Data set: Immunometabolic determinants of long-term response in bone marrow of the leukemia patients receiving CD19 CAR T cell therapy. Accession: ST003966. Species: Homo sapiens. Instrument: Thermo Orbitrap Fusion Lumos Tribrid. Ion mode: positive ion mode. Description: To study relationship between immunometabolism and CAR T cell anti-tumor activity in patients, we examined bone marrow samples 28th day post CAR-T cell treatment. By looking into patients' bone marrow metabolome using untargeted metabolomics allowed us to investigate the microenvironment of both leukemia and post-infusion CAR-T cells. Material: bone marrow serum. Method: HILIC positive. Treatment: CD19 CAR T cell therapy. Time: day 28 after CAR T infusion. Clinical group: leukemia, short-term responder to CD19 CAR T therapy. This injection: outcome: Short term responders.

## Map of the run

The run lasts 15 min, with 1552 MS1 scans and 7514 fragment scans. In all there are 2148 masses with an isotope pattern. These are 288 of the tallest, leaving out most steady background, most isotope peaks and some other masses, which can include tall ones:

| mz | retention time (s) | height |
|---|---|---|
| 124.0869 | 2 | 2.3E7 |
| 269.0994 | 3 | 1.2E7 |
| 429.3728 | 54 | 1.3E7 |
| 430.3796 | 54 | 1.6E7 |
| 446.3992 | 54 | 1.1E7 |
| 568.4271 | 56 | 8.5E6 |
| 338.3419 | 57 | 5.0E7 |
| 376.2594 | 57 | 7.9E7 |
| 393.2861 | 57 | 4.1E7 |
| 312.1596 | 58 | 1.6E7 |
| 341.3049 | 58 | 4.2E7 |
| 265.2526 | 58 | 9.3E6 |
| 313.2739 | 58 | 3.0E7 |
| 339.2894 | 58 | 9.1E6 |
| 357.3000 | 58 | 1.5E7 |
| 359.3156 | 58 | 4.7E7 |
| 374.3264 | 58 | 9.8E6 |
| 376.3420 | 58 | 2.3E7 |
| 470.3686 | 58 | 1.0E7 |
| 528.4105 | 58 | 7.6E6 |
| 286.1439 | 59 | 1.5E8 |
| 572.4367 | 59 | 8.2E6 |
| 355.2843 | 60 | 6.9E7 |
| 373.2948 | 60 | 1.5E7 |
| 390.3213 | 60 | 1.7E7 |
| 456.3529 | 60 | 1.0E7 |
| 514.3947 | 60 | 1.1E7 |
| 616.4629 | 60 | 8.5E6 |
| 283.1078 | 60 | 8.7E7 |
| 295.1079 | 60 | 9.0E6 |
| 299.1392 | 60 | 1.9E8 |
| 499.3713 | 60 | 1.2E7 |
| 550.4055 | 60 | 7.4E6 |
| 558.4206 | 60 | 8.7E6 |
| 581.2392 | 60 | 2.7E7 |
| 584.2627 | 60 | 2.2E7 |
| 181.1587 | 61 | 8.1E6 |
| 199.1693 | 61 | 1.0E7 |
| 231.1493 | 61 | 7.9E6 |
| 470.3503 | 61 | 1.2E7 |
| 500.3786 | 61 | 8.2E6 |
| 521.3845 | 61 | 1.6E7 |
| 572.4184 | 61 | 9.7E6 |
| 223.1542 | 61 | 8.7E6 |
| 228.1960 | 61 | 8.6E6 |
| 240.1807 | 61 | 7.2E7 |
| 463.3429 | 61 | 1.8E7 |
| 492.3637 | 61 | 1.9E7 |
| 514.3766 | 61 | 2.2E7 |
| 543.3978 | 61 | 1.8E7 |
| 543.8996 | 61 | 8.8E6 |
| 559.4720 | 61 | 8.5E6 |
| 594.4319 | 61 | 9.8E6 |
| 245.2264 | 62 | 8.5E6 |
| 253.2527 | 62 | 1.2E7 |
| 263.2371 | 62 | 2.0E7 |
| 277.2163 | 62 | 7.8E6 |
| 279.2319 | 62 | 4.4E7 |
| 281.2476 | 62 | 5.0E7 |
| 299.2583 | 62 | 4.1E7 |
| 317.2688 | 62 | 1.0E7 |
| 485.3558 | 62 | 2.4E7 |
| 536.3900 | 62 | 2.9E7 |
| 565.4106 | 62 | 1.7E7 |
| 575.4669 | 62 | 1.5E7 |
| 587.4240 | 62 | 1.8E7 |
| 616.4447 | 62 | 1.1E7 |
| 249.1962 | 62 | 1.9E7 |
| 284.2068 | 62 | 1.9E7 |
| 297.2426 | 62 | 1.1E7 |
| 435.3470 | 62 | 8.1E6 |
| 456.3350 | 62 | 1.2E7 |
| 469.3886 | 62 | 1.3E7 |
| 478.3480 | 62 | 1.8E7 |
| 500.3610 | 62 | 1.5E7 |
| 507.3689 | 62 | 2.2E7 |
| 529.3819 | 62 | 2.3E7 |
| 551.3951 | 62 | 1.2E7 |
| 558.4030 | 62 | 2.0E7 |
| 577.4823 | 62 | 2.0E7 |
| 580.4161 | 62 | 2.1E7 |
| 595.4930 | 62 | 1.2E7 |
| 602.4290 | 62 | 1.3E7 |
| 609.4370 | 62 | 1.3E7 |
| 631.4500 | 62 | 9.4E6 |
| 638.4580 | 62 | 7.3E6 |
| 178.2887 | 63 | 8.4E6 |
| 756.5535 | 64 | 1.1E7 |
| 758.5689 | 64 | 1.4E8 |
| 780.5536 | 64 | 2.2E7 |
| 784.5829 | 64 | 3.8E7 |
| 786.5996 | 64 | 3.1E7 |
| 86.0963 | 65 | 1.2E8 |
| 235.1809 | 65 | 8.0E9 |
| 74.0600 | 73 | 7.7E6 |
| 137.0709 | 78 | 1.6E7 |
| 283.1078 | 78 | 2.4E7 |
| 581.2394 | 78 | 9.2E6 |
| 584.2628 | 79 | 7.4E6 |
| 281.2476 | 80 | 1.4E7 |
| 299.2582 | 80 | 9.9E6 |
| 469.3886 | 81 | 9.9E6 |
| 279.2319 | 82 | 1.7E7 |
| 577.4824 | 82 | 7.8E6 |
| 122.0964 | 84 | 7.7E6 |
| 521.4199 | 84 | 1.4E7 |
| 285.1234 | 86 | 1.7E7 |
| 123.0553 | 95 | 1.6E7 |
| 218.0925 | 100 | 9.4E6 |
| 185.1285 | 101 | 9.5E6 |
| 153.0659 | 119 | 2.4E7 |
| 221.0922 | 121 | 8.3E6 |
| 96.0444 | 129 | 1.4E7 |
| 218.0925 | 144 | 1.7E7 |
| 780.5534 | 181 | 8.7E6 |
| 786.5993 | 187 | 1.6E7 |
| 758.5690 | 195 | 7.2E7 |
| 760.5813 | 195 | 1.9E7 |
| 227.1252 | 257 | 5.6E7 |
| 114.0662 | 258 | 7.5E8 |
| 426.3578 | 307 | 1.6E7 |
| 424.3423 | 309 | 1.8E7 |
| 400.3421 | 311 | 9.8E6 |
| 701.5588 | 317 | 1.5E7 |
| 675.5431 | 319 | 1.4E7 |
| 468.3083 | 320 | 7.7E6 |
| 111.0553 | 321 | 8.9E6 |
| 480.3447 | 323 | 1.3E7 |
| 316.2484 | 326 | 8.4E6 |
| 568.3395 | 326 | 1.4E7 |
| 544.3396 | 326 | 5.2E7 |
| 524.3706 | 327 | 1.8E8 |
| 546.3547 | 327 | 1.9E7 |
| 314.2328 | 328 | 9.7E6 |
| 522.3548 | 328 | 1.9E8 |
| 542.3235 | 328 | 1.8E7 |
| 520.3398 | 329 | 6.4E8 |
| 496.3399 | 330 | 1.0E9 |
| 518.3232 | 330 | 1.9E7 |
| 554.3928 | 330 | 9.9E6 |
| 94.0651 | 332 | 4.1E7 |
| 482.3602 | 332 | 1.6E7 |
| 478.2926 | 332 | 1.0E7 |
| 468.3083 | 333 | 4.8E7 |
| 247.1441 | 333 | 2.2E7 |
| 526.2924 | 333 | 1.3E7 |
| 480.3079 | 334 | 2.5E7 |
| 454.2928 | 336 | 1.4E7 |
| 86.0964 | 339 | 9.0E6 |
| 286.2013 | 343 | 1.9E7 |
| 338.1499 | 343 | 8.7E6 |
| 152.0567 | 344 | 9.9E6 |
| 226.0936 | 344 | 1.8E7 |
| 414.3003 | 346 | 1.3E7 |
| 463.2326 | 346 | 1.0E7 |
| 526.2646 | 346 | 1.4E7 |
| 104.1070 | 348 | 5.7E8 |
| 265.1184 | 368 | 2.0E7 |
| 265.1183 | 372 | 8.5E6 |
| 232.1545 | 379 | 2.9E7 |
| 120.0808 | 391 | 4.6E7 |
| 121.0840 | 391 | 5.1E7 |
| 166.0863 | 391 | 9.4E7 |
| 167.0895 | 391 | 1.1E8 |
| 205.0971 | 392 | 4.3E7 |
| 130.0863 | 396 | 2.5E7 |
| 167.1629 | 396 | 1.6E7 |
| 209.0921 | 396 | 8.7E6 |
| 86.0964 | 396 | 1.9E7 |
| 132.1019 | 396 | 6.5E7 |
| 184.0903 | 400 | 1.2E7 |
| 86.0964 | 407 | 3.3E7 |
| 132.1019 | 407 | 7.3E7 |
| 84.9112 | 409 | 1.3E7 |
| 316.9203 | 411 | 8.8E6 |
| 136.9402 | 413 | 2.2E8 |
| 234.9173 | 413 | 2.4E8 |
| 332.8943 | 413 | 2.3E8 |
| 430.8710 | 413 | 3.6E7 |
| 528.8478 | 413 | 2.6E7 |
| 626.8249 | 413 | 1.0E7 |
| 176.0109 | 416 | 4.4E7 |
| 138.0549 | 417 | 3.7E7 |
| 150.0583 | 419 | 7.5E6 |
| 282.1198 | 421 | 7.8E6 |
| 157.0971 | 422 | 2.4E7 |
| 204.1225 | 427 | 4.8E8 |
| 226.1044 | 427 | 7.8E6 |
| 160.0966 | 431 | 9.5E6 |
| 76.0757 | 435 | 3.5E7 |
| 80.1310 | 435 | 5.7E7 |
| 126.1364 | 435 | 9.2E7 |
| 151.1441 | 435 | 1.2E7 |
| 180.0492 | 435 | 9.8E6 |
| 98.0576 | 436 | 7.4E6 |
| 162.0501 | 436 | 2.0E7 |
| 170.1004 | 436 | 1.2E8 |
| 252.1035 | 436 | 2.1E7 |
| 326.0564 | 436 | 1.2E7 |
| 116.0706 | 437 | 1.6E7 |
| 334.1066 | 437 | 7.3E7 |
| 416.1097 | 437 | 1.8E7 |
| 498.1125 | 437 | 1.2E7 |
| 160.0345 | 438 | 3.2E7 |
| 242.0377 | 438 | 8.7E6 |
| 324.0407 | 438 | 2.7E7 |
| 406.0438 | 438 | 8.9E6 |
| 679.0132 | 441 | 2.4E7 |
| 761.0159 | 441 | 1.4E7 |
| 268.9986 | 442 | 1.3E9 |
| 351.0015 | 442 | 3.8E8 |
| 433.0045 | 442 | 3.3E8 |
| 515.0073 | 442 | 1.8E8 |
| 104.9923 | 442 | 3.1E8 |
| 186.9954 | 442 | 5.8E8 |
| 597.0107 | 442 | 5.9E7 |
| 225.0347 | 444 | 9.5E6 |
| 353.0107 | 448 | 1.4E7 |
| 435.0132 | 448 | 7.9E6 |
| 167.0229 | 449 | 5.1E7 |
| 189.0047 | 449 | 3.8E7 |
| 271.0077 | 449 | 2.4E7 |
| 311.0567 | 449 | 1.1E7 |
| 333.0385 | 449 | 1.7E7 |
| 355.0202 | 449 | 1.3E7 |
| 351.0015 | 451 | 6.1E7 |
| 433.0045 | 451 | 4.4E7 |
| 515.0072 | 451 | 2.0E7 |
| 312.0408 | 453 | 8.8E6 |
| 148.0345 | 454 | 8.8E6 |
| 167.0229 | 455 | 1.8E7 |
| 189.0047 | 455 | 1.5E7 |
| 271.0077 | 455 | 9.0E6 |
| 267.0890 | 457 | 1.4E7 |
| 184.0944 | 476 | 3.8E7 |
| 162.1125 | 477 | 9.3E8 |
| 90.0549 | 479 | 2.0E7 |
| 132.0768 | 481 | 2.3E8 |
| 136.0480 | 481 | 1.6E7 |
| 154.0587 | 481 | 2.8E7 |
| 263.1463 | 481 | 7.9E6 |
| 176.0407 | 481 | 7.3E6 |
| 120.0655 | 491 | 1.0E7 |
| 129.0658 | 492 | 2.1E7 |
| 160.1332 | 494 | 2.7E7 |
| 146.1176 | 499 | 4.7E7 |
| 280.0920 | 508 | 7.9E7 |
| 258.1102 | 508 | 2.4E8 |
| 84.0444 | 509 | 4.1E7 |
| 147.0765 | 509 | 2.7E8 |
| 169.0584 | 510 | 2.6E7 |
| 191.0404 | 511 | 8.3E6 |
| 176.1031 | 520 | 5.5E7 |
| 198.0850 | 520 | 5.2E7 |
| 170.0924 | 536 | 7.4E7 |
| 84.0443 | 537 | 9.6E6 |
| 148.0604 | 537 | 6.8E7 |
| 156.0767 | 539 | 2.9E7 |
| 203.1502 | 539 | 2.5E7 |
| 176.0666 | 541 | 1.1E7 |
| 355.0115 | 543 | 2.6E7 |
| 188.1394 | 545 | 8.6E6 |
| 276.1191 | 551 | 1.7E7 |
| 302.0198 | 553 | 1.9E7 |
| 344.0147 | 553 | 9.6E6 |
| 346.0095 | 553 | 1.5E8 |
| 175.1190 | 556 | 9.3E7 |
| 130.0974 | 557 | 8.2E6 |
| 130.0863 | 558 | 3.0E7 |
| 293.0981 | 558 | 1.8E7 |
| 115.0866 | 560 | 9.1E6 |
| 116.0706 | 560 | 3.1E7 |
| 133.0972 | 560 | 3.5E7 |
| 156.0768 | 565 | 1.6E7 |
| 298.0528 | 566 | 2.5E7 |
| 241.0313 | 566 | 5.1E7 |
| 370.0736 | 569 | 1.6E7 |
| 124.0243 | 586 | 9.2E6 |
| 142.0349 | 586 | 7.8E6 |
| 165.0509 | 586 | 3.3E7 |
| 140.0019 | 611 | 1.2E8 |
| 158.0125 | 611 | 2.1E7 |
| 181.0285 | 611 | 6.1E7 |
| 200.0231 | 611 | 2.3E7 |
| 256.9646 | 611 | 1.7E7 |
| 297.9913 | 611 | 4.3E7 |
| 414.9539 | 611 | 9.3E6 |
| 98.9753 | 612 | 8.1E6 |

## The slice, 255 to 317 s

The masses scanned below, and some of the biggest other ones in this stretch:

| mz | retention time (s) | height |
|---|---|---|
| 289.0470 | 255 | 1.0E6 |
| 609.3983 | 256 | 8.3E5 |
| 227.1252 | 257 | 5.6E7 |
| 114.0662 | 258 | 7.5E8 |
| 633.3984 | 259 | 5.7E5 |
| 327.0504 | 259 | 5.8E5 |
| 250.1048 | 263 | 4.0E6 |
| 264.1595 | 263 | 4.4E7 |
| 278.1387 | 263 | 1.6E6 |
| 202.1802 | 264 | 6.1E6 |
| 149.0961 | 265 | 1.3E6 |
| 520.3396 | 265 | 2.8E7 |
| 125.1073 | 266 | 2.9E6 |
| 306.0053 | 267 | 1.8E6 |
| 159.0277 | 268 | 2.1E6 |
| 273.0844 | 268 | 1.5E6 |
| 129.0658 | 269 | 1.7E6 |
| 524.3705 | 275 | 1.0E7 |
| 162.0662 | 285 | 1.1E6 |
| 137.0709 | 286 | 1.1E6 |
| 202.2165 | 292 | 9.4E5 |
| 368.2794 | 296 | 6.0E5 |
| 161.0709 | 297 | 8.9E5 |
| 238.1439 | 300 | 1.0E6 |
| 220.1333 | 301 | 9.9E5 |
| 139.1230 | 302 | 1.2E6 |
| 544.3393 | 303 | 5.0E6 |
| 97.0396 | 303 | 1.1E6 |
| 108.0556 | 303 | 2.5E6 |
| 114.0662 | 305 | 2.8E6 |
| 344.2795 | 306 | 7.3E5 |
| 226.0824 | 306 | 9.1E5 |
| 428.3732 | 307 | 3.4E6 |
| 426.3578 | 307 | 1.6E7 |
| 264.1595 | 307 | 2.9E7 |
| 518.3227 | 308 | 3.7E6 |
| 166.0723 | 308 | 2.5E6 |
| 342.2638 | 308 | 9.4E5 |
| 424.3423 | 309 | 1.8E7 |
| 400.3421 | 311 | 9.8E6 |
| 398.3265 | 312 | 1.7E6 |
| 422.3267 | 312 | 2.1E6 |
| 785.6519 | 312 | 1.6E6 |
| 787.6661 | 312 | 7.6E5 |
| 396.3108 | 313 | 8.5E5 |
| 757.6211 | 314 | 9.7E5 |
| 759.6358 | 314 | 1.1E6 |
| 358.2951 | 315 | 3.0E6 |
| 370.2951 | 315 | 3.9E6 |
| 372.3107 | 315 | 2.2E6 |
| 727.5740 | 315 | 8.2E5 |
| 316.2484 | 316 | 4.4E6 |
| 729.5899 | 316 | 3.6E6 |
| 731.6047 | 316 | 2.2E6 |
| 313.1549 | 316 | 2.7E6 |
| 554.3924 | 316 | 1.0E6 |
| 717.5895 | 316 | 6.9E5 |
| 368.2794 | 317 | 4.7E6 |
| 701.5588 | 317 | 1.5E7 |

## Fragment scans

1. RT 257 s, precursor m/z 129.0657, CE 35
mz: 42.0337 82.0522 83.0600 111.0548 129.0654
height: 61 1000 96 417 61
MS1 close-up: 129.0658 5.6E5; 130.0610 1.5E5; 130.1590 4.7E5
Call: Likely formula C5H8N2O2 ([M+H]+, ion C5H9N2O2+). Estimated probability 0.96.
Peak assignments: 129.0654 C5H9N2O2+ precursor; 111.0548 C5H7N2O+ (H2O lost); 83.0600 C4H7N2+ (CH2O2 lost); 42.0337 C2H4N+ (C3H5NO2 lost)
Ranked candidates for C5H8N2O2 [M+H]+: 2-(1H-imidazol-5-yl)ethane-1,1-diol, OC(O)Cc1cnc[nH]1 0.36; 2-(1H-imidazol-2-yl)ethane-1,1-diol, OC(O)Cc1ncc[nH]1 0.12; 1-(1H-imidazol-2-yl)ethane-1,2-diol, OCC(O)c1ncc[nH]1 0.06; not listed 0.46

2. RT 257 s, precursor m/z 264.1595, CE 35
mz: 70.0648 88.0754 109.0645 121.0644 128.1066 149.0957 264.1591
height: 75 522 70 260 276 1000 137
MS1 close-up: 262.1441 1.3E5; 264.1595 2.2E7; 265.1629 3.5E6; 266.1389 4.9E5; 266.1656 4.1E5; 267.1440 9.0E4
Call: The ion is C15H22NO3+. Estimated probability 1.00.
Peak assignments: 264.1591 C15H22NO3+ precursor; 149.0957 C10H13O+; 128.1066 C7H14NO+; 121.0644 C8H9O+; 109.0645 C7H9O+; 88.0754 C4H10NO+; 70.0648 C4H8N+

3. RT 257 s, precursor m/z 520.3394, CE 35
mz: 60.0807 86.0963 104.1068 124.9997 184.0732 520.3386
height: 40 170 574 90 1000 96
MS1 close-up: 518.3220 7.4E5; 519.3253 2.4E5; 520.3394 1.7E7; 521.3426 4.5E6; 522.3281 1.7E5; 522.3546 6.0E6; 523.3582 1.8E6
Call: lysophosphatidylcholine; LPC 18:2; C26H50NO7P; [M+H]+. The chain is known only by its carbons and double bonds.
Peak assignments: 520.3386 C26H51NO7P+ precursor; 184.0732 C5H15NO4P+; 124.9997 C2H6O4P+; 104.1068 C5H14NO+; 86.0963 C5H12N+; 60.0807 C3H10N+

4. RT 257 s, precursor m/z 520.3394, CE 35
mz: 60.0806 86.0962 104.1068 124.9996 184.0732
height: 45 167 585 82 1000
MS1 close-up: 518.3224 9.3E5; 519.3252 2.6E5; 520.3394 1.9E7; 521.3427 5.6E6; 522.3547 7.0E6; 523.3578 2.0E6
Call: [M+H]+ of LPC 18:2, C26H50NO7P (rule-based lipid annotation). The chain is known only by its carbons and double bonds.
Peak assignments: 184.0732 C5H15NO4P+; 124.9996 C2H6O4P+; 104.1068 C5H14NO+; 86.0962 C5H12N+; 60.0806 C3H10N+

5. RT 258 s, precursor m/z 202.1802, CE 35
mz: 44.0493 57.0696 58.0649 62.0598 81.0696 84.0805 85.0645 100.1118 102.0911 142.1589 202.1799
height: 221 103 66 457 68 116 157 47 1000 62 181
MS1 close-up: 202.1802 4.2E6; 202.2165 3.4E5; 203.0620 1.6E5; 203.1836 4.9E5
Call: Level 2: 4-Hydroxy-1-(2-hydroxyethyl)-2,2,6,6-tetramethylpiperidine | C11H23NO2 | [M+H]+ | CC1(C)CC(O)CC(C)(C)N1CCO.
Peak assignments: 202.1799 C11H24NO2+ precursor; 102.0911 C5H12NO+; 85.0645 C5H9O+; 84.0805 C5H10N+ tetrahydropyridinium (piperidine type); 81.0696 C6H9+; 62.0598 C2H8NO+; 58.0649 C3H8N+; 57.0696 C4H9+; 44.0493 C2H6N+

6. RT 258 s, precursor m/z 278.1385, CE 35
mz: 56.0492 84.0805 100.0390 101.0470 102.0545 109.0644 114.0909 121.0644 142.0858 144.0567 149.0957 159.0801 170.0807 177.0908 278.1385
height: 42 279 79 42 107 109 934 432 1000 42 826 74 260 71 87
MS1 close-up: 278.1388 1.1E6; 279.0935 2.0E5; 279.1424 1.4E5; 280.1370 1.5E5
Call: The ion is C15H20NO4+. Estimated probability 0.99.
Peak assignments: 278.1385 C15H20NO4+ precursor; 177.0908 C11H13O2+; 170.0807 C8H12NO3+; 159.0801 C11H11O+; 149.0957 C10H13O+; 142.0858 C7H12NO2+; 121.0644 C8H9O+; 114.0909 C6H12NO+; 109.0644 C7H9O+; 102.0545 C4H8NO2+; 100.0390 C4H6NO2+; 84.0805 C5H10N+; 56.0492 C3H6N+

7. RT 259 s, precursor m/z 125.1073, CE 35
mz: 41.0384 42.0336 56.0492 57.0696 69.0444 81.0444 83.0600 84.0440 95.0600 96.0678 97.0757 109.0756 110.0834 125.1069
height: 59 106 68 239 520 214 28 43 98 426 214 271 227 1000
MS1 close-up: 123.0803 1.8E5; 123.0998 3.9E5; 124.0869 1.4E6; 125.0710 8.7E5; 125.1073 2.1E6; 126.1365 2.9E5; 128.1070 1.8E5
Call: The ion is C7H13N2+. Estimated probability 1.00.
Peak assignments: 125.1069 C7H13N2+ precursor; 109.0756 C6H9N2+ (CH4 lost); 97.0757 C5H9N2+ (C2H4 lost); 95.0600 C5H7N2+ (C2H6 lost); 83.0600 C4H7N2+ (C3H6 lost); 81.0444 C4H5N2+ (C3H8 lost); 69.0444 C3H5N2+ (C4H8 lost); 57.0696 C4H9+ (C3H4N2 lost); 56.0492 C3H6N+ (C4H7N lost); 42.0336 C2H4N+ (C5H9N lost); 41.0384 C3H5+ (C4H8N2 lost)

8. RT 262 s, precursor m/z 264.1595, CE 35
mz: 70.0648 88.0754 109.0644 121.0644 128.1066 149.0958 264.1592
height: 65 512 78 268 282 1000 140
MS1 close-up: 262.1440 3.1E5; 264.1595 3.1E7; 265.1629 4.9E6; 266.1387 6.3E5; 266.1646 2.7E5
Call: The ion is C15H22NO3+. Estimated probability 1.00.
Peak assignments: 264.1592 C15H22NO3+ precursor; 149.0958 C10H13O+; 128.1066 C7H14NO+; 121.0644 C8H9O+; 109.0644 C7H9O+; 88.0754 C4H10NO+; 70.0648 C4H8N+

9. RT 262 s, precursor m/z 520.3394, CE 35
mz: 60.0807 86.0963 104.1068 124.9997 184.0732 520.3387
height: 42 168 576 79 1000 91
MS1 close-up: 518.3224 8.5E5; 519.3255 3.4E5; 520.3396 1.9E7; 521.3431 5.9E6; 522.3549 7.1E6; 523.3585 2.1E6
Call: Level 3: LPC 18:2 | C26H50NO7P | [M+H]+.
Peak assignments: 520.3387 C26H51NO7P+ precursor; 184.0732 C5H15NO4P+; 124.9997 C2H6O4P+; 104.1068 C5H14NO+; 86.0963 C5H12N+; 60.0807 C3H10N+

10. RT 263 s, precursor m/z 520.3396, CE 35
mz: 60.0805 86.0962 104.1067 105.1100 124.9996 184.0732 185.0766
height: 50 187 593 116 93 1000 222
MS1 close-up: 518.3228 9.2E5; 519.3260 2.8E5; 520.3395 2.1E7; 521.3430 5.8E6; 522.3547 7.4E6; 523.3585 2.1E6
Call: Level 3: LPC 18:2 | C26H50NO7P | [M+H]+.
Peak assignments: 184.0732 C5H15NO4P+; 124.9996 C2H6O4P+; 104.1067 C5H14NO+; 86.0962 C5H12N+; 60.0805 C3H10N+

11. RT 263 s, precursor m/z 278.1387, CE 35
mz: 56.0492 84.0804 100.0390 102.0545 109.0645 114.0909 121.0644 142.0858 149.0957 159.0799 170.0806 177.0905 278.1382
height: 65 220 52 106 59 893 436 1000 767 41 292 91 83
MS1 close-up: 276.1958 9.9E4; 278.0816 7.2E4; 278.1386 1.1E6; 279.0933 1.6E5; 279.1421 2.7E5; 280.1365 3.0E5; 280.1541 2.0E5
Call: Likely formula C15H19NO4 ([M+H]+, ion C15H20NO4+). Estimated probability 0.97.
Peak assignments: 278.1382 C15H20NO4+ precursor; 177.0905 C11H13O2+; 170.0806 C8H12NO3+; 159.0799 C11H11O+; 149.0957 C10H13O+; 142.0858 C7H12NO2+; 121.0644 C8H9O+; 114.0909 C6H12NO+; 109.0645 C7H9O+; 102.0545 C4H8NO2+; 100.0390 C4H6NO2+; 84.0804 C5H10N+; 56.0492 C3H6N+

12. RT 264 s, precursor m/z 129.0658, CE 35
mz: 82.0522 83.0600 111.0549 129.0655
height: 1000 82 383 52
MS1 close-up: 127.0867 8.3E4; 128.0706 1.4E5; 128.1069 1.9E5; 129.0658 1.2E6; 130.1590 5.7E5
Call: Likely formula C5H8N2O2 ([M+H]+, ion C5H9N2O2+). Estimated probability 0.96.
Peak assignments: 129.0655 C5H9N2O2+ precursor; 111.0549 C5H7N2O+ (H2O lost); 83.0600 C4H7N2+ (CH2O2 lost)
Ranked candidates for C5H8N2O2 [M+H]+: 2-(1H-imidazol-5-yl)ethane-1,1-diol, OC(O)Cc1cnc[nH]1 0.36; 2-(1H-imidazol-2-yl)ethane-1,1-diol, OC(O)Cc1ncc[nH]1 0.12; 1-(1H-imidazol-2-yl)ethane-1,2-diol, OCC(O)c1ncc[nH]1 0.06; not listed 0.46

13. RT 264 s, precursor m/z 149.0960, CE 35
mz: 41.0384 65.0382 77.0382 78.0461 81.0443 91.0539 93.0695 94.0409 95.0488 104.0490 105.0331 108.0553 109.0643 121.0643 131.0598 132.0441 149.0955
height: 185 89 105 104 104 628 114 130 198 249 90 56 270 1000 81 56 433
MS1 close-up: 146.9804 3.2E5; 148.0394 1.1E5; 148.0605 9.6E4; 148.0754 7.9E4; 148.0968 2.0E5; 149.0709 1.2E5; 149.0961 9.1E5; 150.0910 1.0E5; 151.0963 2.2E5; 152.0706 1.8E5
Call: The ion is C10H13O+. Estimated probability 1.00.
Peak assignments: 149.0955 C10H13O+ precursor; 121.0643 C8H9O+ (C2H4 lost); 109.0643 C7H9O+ (C3H4 lost); 105.0331 C7H5O+ (C3H8 lost); 95.0488 C6H7O+ (C4H6 lost); 94.0409 C6H6O+•; 93.0695 C7H9+ (C3H4O lost); 91.0539 C7H7+ (C3H6O lost); 78.0461 C6H6+•; 77.0382 C6H5+ (C4H8O lost); 65.0382 C5H5+ (C5H8O lost); 41.0384 C3H5+

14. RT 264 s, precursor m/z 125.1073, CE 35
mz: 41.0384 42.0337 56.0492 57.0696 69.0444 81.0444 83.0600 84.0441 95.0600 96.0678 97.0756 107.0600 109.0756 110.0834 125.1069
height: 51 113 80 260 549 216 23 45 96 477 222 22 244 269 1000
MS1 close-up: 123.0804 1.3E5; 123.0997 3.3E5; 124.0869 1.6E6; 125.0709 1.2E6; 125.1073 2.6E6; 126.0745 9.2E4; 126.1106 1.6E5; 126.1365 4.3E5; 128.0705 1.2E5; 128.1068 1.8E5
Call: The ion is C7H13N2+. Estimated probability 1.00.
Peak assignments: 125.1069 C7H13N2+ precursor; 109.0756 C6H9N2+ (CH4 lost); 97.0756 C5H9N2+ (C2H4 lost); 95.0600 C5H7N2+ (C2H6 lost); 83.0600 C4H7N2+ (C3H6 lost); 81.0444 C4H5N2+ (C3H8 lost); 69.0444 C3H5N2+ (C4H8 lost); 57.0696 C4H9+ (C3H4N2 lost); 56.0492 C3H6N+ (C4H7N lost); 42.0337 C2H4N+ (C5H9N lost); 41.0384 C3H5+ (C4H8N2 lost)

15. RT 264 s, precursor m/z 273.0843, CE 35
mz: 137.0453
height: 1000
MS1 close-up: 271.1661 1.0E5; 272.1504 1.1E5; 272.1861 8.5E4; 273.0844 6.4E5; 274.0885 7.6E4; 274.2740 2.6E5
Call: The ion is C10H9N8O2+. Estimated probability 0.98.
Peak assignments: 137.0453 C5H5N4O+

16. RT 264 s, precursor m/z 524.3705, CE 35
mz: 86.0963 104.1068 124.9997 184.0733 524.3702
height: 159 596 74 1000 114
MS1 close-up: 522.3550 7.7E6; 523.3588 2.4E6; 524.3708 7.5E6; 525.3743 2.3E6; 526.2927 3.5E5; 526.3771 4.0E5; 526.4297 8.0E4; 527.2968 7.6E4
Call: Lipid: LPC 18:0 (C26H54NO7P, [M+H]+).
Peak assignments: 524.3702 C26H55NO7P+ precursor; 184.0733 C5H15NO4P+; 124.9997 C2H6O4P+; 104.1068 C5H14NO+; 86.0963 C5H12N+

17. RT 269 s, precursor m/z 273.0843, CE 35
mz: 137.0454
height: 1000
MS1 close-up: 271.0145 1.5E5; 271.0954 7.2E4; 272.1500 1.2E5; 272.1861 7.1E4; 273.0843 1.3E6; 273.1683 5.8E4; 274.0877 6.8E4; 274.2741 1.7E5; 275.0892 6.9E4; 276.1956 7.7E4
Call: The ion is C10H9N8O2+. Estimated probability 0.98.
Peak assignments: 137.0454 C5H5N4O+

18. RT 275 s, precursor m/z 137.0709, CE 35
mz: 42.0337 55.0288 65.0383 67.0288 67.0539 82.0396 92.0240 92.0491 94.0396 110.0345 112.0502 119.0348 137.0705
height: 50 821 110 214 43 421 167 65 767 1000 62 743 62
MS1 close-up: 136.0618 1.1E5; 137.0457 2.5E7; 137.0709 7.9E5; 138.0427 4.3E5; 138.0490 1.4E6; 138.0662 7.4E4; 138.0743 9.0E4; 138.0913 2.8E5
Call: The ion is C7H9N2O+. The spectrum may be mixed.

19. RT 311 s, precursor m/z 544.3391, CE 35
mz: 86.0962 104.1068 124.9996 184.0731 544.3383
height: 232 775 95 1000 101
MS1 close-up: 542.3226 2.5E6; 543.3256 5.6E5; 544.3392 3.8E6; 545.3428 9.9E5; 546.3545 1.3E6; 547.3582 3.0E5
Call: A weak lead: LPC 20:4, C28H50NO7P, [M+H]+. Estimated probability 0.54.
Peak assignments: 544.3383 C28H51NO7P+ precursor; 184.0731 C5H15NO4P+; 124.9996 C2H6O4P+; 104.1068 C5H14NO+; 86.0962 C5H12N+

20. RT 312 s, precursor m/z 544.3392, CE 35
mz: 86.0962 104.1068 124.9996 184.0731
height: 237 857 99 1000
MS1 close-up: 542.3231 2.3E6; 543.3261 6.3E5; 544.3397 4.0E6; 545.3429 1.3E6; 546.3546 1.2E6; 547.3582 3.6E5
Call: A weak lead: LPC 20:4, C28H50NO7P, [M+H]+. Estimated probability 0.54.
Peak assignments: 184.0731 C5H15NO4P+; 124.9996 C2H6O4P+; 104.1068 C5H14NO+; 86.0962 C5H12N+

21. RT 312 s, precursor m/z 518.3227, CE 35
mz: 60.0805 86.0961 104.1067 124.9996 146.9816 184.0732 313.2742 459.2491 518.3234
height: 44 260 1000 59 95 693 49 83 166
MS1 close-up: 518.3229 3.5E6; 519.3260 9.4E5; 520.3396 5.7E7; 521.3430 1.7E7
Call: Probably LPC 16:0, C24H50NO7P, as [M+Na]+. Another ion of the same compound would help confirm this. Estimated probability 0.83.
Peak assignments: 518.3234 C24H50NNaO7P+ precursor; 146.9816 C2H5NaO4P+; 104.1067 C5H14NO+; 86.0961 C5H12N+; 60.0805 C3H10N+

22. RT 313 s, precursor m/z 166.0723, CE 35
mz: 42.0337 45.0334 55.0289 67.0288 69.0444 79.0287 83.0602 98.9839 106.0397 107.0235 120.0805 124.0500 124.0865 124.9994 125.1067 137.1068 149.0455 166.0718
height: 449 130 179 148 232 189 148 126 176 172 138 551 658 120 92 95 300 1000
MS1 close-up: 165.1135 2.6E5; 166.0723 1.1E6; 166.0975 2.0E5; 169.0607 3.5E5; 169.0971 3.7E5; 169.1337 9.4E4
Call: [M+H]+ of C6H7N5O; best candidate, uncertain: 7-MeG, Cn1cnc2nc(N)nc(O)c21. Estimated probability 0.52. Likely class: Imidazopyrimidines.
Peak assignments: 166.0718 C6H8N5O+ precursor; 149.0455 C6H5N4O+ (NH3 lost); 124.0500 C5H6N3O+ (CH2N2 lost); 107.0235 C5H3N2O+ (CH5N3 lost); 106.0397 C5H4N3+ (CH4N2O lost); 83.0602 C4H7N2+ (C2HN3O lost); 79.0287 C4H3N2+ (C2H5N3O lost); 69.0444 C3H5N2+ (C3H3N3O lost); 67.0288 C3H3N2+ (C3H5N3O lost); 55.0289 C2H3N2+; 45.0334 C2H5O+; 42.0337 C2H4N+
Ranked candidates for C6H7N5O [M+H]+: 7-MeG, Cn1cnc2nc(N)nc(O)c21 0.52; 9-Methylguanine, Cn1cnc2c(O)nc(N)nc21 0.17; 8-amino-6-methyl-1,7-dihydropurin-2-one, Cc1[nH]c(=O)nc2nc(N)[nH]c12 0.03; not listed 0.28

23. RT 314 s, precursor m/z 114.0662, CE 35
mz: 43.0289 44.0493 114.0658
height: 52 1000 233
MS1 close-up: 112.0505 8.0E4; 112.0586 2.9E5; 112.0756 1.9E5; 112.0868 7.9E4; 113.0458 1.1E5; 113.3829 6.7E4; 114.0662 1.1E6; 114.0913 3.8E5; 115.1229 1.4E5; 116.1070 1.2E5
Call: Likely Creatinine, CN1CC(=O)NC1=N or a close isomer (C4H7N3O, [M+H]+). Estimated probability 0.70.
Peak assignments: 114.0658 C4H8N3O+ precursor; 44.0493 C2H6N+ (C2H2N2O lost)
Ranked candidates for C4H7N3O [M+H]+: Creatinine, CN1CC(=O)NC1=N 0.50; not listed 0.50

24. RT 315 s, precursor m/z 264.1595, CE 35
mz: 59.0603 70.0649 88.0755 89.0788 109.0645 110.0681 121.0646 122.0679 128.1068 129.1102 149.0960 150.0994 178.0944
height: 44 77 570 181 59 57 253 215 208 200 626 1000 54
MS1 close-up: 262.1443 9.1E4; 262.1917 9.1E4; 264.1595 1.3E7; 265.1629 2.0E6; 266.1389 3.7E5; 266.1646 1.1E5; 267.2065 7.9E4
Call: Likely formula C15H21NO3 ([M+H]+, ion C15H22NO3+). Estimated probability 0.96.
Peak assignments: 149.0960 C10H13O+; 128.1068 C7H14NO+; 121.0646 C8H9O+; 109.0645 C7H9O+; 88.0755 C4H10NO+; 70.0649 C4H8N+
Ranked candidates for C15H21NO3 [M+H]+: 1-(4-methoxyphenyl)-2-methyl-2-morpholin-4-ylpropan-1-one, COc1ccc(C(=O)C(C)(C)N2CCOCC2)cc1 0.27; 1-(3-methoxyphenyl)-2-methyl-2-morpholin-4-ylpropan-1-one, COc1cccc(C(=O)C(C)(C)N2CCOCC2)c1 0.05; 2-(4-methoxyphenyl)-2-methyl-1-morpholin-4-ylpropan-1-one, COc1ccc(C(C)(C)C(=O)N2CCOCC2)cc1 0.04; not listed 0.64

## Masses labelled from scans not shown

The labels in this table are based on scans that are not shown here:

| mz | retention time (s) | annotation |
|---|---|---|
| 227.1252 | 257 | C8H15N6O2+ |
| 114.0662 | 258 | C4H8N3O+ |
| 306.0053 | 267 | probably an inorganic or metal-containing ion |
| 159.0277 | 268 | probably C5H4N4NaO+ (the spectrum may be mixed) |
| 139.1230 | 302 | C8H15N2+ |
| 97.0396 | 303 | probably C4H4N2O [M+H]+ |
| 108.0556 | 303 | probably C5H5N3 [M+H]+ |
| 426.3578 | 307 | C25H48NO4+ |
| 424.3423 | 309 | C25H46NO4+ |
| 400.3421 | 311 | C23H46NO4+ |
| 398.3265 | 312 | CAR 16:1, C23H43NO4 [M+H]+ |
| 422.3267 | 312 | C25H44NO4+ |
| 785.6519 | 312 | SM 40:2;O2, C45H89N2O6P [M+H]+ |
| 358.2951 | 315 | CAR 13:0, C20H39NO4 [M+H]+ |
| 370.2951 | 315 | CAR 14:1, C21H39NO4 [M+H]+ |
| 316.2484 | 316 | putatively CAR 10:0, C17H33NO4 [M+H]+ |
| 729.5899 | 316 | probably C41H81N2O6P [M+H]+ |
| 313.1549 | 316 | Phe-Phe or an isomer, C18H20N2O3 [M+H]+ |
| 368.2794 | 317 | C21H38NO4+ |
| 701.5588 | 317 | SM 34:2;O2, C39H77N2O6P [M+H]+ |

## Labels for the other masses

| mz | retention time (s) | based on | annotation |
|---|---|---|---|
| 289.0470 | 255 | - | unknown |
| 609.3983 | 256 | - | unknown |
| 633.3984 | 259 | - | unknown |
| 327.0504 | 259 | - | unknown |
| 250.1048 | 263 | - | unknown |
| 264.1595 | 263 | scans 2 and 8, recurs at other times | C15H22NO3+ (perhaps background, or a peak's tail) |
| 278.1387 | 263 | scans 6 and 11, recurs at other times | probably C15H19NO4 [M+H]+ (perhaps background, or a peak's tail) |
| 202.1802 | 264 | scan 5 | putatively 4-Hydroxy-1-(2-hydroxyethyl)-2,2,6,6-tetramethylpiperidine, C11H23NO2 [M+H]+, usually a lab contaminant |
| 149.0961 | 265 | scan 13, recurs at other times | C10H13O+ (perhaps background, or a peak's tail) |
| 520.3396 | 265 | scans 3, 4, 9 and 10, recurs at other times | LPC 18:2, C26H50NO7P [M+H]+ (perhaps background, or a peak's tail) |
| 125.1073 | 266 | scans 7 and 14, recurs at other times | C7H13N2+ (perhaps background, or a peak's tail) |
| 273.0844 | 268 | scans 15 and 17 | C10H9N8O2+ |
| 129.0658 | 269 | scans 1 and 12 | probably C5H8N2O2 [M+H]+ |
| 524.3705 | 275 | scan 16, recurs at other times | LPC 18:0, C26H54NO7P [M+H]+ (perhaps background, or a peak's tail) |
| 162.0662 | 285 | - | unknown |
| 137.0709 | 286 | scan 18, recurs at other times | probably C7H9N2O+ (the spectrum may be mixed) (perhaps background, or a peak's tail) |
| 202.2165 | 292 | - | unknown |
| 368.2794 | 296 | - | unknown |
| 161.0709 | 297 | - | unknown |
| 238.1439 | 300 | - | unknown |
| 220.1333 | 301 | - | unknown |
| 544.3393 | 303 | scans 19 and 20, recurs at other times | tentatively LPC 20:4, C28H50NO7P [M+H]+ (perhaps background, or a peak's tail) |
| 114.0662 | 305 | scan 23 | likely Creatinine or an isomer, C4H7N3O [M+H]+ |
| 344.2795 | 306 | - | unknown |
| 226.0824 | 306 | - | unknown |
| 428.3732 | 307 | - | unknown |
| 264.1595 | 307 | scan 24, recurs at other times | probably C15H21NO3 [M+H]+ (perhaps background, or a peak's tail) |
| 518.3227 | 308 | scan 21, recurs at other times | likely LPC 16:0, C24H50NO7P [M+Na]+ (perhaps background, or a peak's tail) |
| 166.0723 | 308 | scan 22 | tentatively 7-MeG, C6H7N5O [M+H]+ |
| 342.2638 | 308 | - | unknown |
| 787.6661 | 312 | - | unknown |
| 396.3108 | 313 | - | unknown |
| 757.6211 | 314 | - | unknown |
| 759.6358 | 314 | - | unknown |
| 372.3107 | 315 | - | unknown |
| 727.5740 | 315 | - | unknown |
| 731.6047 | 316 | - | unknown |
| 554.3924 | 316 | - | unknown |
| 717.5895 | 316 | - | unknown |